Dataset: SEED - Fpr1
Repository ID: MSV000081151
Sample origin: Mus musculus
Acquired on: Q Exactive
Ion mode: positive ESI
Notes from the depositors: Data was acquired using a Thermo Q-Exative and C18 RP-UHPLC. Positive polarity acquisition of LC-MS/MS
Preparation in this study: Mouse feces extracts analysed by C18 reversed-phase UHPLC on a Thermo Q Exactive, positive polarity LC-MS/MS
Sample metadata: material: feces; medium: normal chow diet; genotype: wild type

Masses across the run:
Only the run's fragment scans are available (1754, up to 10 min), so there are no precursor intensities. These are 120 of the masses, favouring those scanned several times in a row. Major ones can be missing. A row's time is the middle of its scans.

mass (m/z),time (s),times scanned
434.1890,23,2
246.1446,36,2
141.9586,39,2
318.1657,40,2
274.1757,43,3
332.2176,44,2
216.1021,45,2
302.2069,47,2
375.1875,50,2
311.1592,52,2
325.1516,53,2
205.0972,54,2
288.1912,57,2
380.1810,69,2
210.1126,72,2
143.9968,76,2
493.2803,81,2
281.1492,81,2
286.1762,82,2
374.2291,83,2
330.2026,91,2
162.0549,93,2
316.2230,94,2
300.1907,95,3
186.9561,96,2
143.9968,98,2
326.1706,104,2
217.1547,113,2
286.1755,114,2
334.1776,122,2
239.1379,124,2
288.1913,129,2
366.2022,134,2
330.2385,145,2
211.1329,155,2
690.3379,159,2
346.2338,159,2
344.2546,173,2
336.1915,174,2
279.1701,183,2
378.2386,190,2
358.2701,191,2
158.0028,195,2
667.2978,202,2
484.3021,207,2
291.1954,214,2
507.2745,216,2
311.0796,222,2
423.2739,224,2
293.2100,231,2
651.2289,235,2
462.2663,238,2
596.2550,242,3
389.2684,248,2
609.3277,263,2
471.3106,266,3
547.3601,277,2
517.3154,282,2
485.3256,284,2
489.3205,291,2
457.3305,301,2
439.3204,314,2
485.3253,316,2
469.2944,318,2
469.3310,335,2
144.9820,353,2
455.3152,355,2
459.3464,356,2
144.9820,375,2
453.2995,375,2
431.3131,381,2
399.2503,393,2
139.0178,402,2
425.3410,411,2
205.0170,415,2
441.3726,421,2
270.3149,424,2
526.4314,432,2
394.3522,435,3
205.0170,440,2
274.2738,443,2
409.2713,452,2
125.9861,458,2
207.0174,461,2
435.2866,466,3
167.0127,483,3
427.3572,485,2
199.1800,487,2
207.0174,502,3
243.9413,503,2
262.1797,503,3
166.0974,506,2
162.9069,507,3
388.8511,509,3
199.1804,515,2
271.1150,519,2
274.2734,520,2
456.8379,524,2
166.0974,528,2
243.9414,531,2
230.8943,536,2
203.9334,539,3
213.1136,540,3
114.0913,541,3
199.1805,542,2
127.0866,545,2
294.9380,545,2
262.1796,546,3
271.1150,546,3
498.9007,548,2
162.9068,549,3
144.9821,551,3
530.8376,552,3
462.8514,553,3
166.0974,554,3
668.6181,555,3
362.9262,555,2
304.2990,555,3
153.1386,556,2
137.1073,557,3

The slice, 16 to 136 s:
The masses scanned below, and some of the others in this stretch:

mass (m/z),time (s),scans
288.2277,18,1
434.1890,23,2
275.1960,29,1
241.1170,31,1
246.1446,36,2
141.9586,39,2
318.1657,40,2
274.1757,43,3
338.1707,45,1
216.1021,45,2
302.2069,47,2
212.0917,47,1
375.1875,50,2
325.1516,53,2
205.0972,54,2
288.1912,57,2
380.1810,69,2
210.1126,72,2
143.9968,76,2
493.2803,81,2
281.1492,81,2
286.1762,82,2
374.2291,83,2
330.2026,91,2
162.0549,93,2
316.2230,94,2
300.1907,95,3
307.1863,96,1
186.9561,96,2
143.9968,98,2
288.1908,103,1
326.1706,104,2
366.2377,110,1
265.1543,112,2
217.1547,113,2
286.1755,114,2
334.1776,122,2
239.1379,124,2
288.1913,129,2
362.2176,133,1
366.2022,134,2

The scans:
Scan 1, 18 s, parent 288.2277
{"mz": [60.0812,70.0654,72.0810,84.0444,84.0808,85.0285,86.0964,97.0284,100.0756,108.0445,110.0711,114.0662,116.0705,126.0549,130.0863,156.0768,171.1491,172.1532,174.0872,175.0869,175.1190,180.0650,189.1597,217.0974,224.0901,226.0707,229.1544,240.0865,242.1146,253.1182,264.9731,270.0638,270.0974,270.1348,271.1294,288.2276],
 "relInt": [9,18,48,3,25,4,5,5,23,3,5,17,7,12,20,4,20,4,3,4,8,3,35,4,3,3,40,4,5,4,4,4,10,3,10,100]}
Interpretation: Tentative composition C14H30N3O3+. (p = 0.58).
Peak assignments: 60.0812 C3H10N+; 70.0654 C4H8N+; 72.0810 C4H10N+; 84.0444 C4H6NO+; 84.0808 C5H10N+; 85.0285 C4H5O2+; 86.0964 C5H12N+; 97.0284 C5H5O2+; 100.0756 C5H10NO+; 108.0445 C6H6NO+; 110.0711 C5H8N3+; 114.0662 C4H8N3O+; 116.0705 C5H10NO2+; 126.0549 C6H8NO2+; 130.0863 C6H12NO2+; 156.0768 C6H10N3O2+; 171.1491 C9H19N2O+; 174.0872 C6H12N3O3+; 189.1597 C9H21N2O2+ loss of C5H9NO; 229.1544 C11H21N2O3+ loss of C3H9N; 288.2276 C14H30N3O3+ (precursor)

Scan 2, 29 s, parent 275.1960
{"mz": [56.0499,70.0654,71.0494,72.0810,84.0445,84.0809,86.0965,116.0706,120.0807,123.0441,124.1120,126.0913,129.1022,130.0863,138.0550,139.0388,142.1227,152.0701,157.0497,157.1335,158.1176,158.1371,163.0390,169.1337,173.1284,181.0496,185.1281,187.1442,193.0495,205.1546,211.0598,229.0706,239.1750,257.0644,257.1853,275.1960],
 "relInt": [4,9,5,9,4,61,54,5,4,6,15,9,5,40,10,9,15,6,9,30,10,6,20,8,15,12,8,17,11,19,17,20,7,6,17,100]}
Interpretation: Likely formula C13H26N2O4 ([M+H]+, ion C13H27N2O4+). (p = 0.85).
Peak assignments: 56.0499 C3H6N+; 70.0654 C4H8N+; 71.0494 C4H7O+; 72.0810 C4H10N+; 84.0445 C4H6NO+; 84.0809 C5H10N+; 86.0965 C5H12N+; 116.0706 C5H10NO2+; 120.0807 C8H10N+; 123.0441 C7H7O2+; 124.1120 C8H14N+; 126.0913 C7H12NO+; 129.1022 C6H13N2O+; 130.0863 C6H12NO2+; 138.0550 C7H8NO2+; 139.0388 C7H7O3+; 142.1227 C8H16NO+; 157.1335 C8H17N2O+; 158.1176 C8H16NO2+; 169.1337 C9H17N2O+; 173.1284 C8H17N2O2+; 185.1281 C9H17N2O2+ loss of C4H10O2; 187.1442 C9H19N2O2+ loss of C4H8O2; 205.1546 C9H21N2O3+ loss of C4H6O; 239.1750 C13H23N2O2+ loss of 2 H2O; 257.1853 C13H25N2O3+ loss of H2O; 275.1960 C13H27N2O4+ (precursor)

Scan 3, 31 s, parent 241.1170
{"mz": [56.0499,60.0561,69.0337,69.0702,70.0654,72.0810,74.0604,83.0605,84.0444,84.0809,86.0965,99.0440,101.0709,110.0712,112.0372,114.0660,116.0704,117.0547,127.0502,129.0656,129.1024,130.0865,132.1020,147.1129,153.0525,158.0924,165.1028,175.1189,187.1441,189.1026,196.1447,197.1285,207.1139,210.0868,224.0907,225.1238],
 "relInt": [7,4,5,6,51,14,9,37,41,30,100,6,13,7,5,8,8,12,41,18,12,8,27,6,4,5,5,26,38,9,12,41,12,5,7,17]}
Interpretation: Neutral losses: CO2 to 197.1285. Low-mass fragments fit 147.1129 C6H15N2O2+, 132.1020 C6H14NO2+, 130.0865 C6H12NO2+, 129.1024 C6H13N2O+, 129.0656 C5H9N2O2+, 127.0502 C5H7N2O2+, 117.0547 C5H9O3+, 116.0704 C5H10NO2+, 110.0712 C5H8N3+, 101.0709 C4H9N2O+, 99.0440 C5H7O2+, 86.0965 C5H12N+, 84.0809 C5H10N+, 84.0444 C4H6NO+, 83.0605 C4H7N2+, 74.0604 C3H8NO+, 72.0810 C4H10N+, 70.0654 C4H8N+, 69.0702 C5H9+, 56.0499 C3H6N+. Possible markers: 86.0965 (leucine or isoleucine immonium), 84.0809 (lysine or pipecolate immonium), 84.0444 (glutamate or glutamine fragment). Tentative formulas, best first: C11H17N2O4+, score 0.43. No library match.

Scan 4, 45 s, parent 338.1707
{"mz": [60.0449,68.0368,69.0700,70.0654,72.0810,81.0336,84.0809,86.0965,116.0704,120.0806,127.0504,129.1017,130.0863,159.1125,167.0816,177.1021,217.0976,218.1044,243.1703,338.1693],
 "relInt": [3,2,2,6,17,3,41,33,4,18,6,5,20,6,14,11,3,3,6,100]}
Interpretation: Likely formula C16H23N3O5 ([M+H]+, ion C16H24N3O5+). This scan alone may not settle the call. (p = 0.72).
Peak assignments: 60.0449 C2H6NO+; 69.0700 C5H9+; 70.0654 C4H8N+; 72.0810 C4H10N+; 81.0336 C5H5O+; 84.0809 C5H10N+; 86.0965 C5H12N+; 116.0704 C5H10NO2+; 120.0806 C8H10N+; 127.0504 C5H7N2O2+; 129.1017 C6H13N2O+; 130.0863 C6H12NO2+; 159.1125 C7H15N2O2+; 167.0816 C8H11N2O2+; 177.1021 C10H13N2O+; 217.0976 C12H13N2O2+; 338.1693 C16H24N3O5+ (precursor)

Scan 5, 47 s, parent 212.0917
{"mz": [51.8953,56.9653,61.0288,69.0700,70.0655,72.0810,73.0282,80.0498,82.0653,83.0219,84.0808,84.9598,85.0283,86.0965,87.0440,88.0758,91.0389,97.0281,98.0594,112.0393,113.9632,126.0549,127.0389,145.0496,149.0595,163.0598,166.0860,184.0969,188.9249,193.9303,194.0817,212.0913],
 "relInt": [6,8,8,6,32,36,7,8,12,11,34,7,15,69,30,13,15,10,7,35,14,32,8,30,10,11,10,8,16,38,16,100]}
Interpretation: Neutral losses: H2O to 194.0817, CO to 184.0969, CH2O2 to 166.0860, C5H8O4 to 80.0498. Low-mass fragments fit 145.0496 C6H9O4+, 127.0389 C6H7O3+, 126.0549 C6H8NO2+, 112.0393 C5H6NO2+, 91.0389 C3H7O3+, 88.0758 C4H10NO+, 87.0440 C4H7O2+, 86.0965 C5H12N+, 85.0283 C4H5O2+, 84.0808 C5H10N+, 82.0653 C5H8N+, 80.0498 C5H6N+, 73.0282 C3H5O2+, 72.0810 C4H10N+, 70.0655 C4H8N+, 69.0700 C5H9+, 61.0288 C2H5O2+. Possible markers: 86.0965 (leucine or isoleucine immonium), 84.0808 (lysine or pipecolate immonium), 70.0655 (proline immonium). No formula scored well. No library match.

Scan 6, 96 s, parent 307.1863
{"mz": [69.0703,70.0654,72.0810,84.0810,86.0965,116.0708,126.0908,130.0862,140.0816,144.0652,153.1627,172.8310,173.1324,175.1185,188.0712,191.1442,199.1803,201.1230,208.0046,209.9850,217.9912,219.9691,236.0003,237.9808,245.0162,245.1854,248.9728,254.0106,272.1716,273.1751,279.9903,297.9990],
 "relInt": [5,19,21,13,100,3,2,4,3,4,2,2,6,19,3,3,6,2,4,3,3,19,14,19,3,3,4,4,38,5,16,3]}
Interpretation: Low-mass fragments fit 86.0965 C5H12N+, 84.0810 C5H10N+, 72.0810 C4H10N+, 70.0654 C4H8N+, 69.0703 C5H9+. Possible markers: 86.0965 (leucine or isoleucine immonium), 70.0654 (proline immonium). No formula scored well. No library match.

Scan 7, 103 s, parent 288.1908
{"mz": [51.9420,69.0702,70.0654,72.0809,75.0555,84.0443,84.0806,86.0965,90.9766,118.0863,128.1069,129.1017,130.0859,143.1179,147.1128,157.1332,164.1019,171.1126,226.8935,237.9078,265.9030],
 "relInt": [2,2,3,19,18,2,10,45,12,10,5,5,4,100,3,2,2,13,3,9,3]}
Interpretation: Likely formula C13H25N3O4 ([M+H]+, ion C13H26N3O4+). (p = 0.97).
Chance of each structure for C13H25N3O4 [M+H]+: Gly-Ile-Val, CCC(C)C(NC(=O)CN)C(=O)NC(C(=O)O)C(C)C (23%); Gly-Leu-Val, CC(C)CC(NC(=O)CN)C(=O)NC(C(=O)O)C(C)C (7%); not listed (70%)
Peak assignments: 72.0809 C4H10N+; 75.0555 C2H7N2O+; 84.0806 C5H10N+; 86.0965 C5H12N+; 118.0863 C5H12NO2+; 128.1069 C7H14NO+; 129.1017 C6H13N2O+; 143.1179 C7H15N2O+; 171.1126 C8H15N2O2+

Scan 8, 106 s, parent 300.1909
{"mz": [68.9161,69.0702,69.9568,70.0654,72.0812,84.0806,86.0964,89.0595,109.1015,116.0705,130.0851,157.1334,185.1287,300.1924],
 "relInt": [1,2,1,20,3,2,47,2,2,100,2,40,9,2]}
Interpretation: Likely formula C14H25N3O4 ([M+H]+, ion C14H26N3O4+). (p = 1.00).
Chance of each structure for C14H25N3O4 [M+H]+: Ala-Ile-Pro, CCC(C)C(NC(=O)C(C)N)C(=O)N1CCCC1C(=O)O (11%); Ala-Leu-Pro, CC(C)CC(NC(=O)C(C)N)C(=O)N1CCCC1C(=O)O (9%); not listed (80%)
Peak assignments: 70.0654 C4H8N+; 86.0964 C5H12N+; 116.0705 C5H10NO2+; 157.1334 C8H17N2O+; 185.1287 C9H17N2O2+; 300.1924 C14H26N3O4+ (precursor)

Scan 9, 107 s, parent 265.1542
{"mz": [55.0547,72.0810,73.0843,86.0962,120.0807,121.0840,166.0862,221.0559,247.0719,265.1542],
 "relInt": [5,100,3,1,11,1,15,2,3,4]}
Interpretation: Valylphenylalanine, C14H20N2O3, [M+H]+, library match (level 2). SMILES CC(C)C(N)C(=O)NC(Cc1ccccc1)C(=O)O.
Peak assignments: 55.0547 C4H7+; 72.0810 C4H10N+ valine immonium; 86.0962 C5H12N+; 120.0807 C8H10N+ phenylalanine immonium; 166.0862 C9H12NO2+ from *NC(Cc1ccccc1)C(=O)O; 265.1542 C14H21N2O3+ (precursor)

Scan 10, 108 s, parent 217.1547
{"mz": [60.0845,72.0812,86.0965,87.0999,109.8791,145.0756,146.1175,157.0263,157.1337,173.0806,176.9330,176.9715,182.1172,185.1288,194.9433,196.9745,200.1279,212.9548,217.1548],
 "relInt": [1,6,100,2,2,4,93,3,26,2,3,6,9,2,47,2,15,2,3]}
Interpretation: Likely formula C10H20N2O3 ([M+H]+, ion C10H21N2O3+). (p = 0.94).
Peak assignments: 72.0812 C4H10N+; 86.0965 C5H12N+; 146.1175 C7H16NO2+ loss of C3H5NO; 157.1337 C8H17N2O+ loss of C2H4O2; 182.1172 C10H16NO2+ loss of H2O + NH3; 200.1279 C10H18NO3+ loss of NH3; 217.1548 C10H21N2O3+ (precursor)

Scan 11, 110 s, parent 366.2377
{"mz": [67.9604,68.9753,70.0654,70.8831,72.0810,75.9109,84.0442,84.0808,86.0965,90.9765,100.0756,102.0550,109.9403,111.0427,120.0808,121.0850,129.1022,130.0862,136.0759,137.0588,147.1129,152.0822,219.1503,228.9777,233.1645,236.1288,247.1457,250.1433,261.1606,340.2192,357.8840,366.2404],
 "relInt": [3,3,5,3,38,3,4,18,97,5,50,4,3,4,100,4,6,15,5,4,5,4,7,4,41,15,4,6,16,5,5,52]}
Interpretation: Low-mass fragments fit 130.0862 C6H12NO2+, 129.1022 C6H13N2O+, 120.0808 C8H10N+, 100.0756 C5H10NO+, 86.0965 C5H12N+, 84.0808 C5H10N+, 72.0810 C4H10N+, 70.0654 C4H8N+. Possible markers: 120.0808 (phenylalanine immonium), 86.0965 (leucine or isoleucine immonium), 84.0808 (lysine or pipecolate immonium). Tentative formulas, best first: C19H32N3O4+, score 0.42. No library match.

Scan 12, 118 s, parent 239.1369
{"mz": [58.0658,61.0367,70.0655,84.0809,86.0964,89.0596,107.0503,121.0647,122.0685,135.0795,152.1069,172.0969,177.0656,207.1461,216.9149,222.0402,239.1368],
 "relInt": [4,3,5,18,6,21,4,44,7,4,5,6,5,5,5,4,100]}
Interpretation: Likely formula C10H20N2O3 ([M+Na]+, ion C10H20N2NaO3+). Another ion of the same compound would help confirm this. (p = 0.90).
Peak assignments: 58.0658 C3H8N+; 70.0655 C4H8N+; 84.0809 C5H10N+; 86.0964 C5H12N+; 89.0596 C4H9O2+; 121.0647 C8H9O+; 135.0795 C9H11O+; 152.1069 C9H14NO+; 172.0969 C8H14NO3+ loss of C2H6NNa; 239.1368 C10H20N2NaO3+ (precursor)

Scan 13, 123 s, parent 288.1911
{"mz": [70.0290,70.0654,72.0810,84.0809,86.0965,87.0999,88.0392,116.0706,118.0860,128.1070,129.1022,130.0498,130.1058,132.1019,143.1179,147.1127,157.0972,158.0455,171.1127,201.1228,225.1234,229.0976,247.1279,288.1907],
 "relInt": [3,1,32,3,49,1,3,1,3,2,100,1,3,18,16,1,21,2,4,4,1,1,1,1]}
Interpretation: Likely formula C13H25N3O4 ([M+H]+, ion C13H26N3O4+). (p = 0.98).
Chance of each structure for C13H25N3O4 [M+H]+: Gly-Val-Leu, CC(C)CC(NC(=O)C(NC(=O)CN)C(C)C)C(=O)O (32%); Gly-Val-Ile, CCC(C)C(NC(=O)C(NC(=O)CN)C(C)C)C(=O)O (7%); not listed (61%)
Peak assignments: 72.0810 C4H10N+; 86.0965 C5H12N+; 129.1022 C6H13N2O+; 132.1019 C6H14NO2+; 143.1179 C7H15N2O+; 157.0972 C7H13N2O2+; 171.1127 C8H15N2O2+; 201.1228 C9H17N2O3+ loss of C4H9NO; 288.1907 C13H26N3O4+ (precursor)

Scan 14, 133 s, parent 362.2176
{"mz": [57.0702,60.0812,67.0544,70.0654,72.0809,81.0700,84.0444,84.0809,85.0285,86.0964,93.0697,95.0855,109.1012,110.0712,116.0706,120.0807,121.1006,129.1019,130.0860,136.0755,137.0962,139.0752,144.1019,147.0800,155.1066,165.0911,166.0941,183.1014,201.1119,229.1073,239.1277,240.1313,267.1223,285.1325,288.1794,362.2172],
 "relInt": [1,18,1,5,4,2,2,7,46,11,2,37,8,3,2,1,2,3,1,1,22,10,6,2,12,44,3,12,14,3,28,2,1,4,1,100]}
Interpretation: Probably CAR 10:1;O3, C17H31NO7, as [M+H]+. (p = 0.88).
Peak assignments: 60.0812 C3H10N+; 70.0654 C4H8N+; 72.0809 C4H10N+; 81.0700 C6H9+; 84.0444 C4H6NO+; 84.0809 C5H10N+; 85.0285 C4H5O2+; 86.0964 C5H12N+; 93.0697 C7H9+; 95.0855 C7H11+; 109.1012 C8H13+; 116.0706 C5H10NO2+; 137.0962 C9H13O+; 139.0752 C8H11O2+; 144.1019 C7H14NO2+; 147.0800 C10H11O+; 155.1066 C9H15O2+; 165.0911 C10H13O2+; 183.1014 C10H15O3+; 201.1119 C10H17O4+; 229.1073 C11H17O5+; 285.1325 C14H21O6+; 362.2172 C17H32NO7+ (precursor)

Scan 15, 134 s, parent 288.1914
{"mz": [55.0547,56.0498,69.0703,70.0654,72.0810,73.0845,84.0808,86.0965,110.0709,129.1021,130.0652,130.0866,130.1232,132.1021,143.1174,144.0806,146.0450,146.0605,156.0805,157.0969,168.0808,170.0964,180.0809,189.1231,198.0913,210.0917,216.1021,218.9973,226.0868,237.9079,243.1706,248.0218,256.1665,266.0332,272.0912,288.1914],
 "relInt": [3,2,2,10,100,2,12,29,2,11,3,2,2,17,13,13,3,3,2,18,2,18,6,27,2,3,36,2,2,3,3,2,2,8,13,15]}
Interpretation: Likely formula C13H25N3O4 ([M+H]+, ion C13H26N3O4+). (p = 0.94).
Chance of each structure for C13H25N3O4 [M+H]+: Val-Gly-Ile, CCC(C)C(NC(=O)CNC(=O)C(N)C(C)C)C(=O)O (36%); Val-Gly-Leu, CC(C)CC(NC(=O)CNC(=O)C(N)C(C)C)C(=O)O (9%); not listed (55%)
Peak assignments: 70.0654 C4H8N+; 72.0810 C4H10N+; 84.0808 C5H10N+; 86.0965 C5H12N+; 129.1021 C6H13N2O+; 132.1021 C6H14NO2+; 143.1174 C7H15N2O+; 144.0806 C10H10N+; 157.0969 C7H13N2O2+; 170.0964 C12H12N+; 189.1231 C8H17N2O3+ loss of C5H9NO; 288.1914 C13H26N3O4+ (precursor)

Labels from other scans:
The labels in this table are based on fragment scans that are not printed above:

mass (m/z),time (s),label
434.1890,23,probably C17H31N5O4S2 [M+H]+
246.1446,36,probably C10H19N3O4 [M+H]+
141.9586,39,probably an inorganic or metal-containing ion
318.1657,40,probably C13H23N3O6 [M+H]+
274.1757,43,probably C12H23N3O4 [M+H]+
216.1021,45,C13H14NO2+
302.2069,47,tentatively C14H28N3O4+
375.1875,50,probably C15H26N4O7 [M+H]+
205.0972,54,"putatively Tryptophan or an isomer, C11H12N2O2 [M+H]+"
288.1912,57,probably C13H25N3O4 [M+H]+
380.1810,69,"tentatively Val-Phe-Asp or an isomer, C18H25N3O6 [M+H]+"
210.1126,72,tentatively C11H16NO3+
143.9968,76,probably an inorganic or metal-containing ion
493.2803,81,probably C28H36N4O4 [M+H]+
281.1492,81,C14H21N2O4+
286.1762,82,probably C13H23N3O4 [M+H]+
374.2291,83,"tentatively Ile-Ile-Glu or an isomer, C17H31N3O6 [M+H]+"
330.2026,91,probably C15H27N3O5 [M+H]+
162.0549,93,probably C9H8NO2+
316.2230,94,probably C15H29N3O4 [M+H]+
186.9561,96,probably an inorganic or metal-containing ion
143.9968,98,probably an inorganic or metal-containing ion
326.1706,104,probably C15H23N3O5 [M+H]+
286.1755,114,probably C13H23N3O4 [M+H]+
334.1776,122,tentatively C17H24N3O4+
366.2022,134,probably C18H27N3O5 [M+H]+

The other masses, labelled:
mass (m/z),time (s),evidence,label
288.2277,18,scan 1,tentatively C14H30N3O3+
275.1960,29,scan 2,probably C13H26N2O4 [M+H]+
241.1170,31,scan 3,unknown
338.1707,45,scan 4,probably C16H23N3O5 [M+H]+
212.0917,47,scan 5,unknown
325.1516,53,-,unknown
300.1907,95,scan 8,probably C14H25N3O4 [M+H]+
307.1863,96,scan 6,unknown
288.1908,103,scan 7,probably C13H25N3O4 [M+H]+
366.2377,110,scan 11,unknown
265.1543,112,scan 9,"putatively Valylphenylalanine, C14H20N2O3 [M+H]+"
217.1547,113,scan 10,probably C10H20N2O3 [M+H]+
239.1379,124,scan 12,probably C10H20N2O3 [M+Na]+
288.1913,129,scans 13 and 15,probably C13H25N3O4 [M+H]+
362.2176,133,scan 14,"likely CAR 10:1;O3, C17H31NO7 [M+H]+"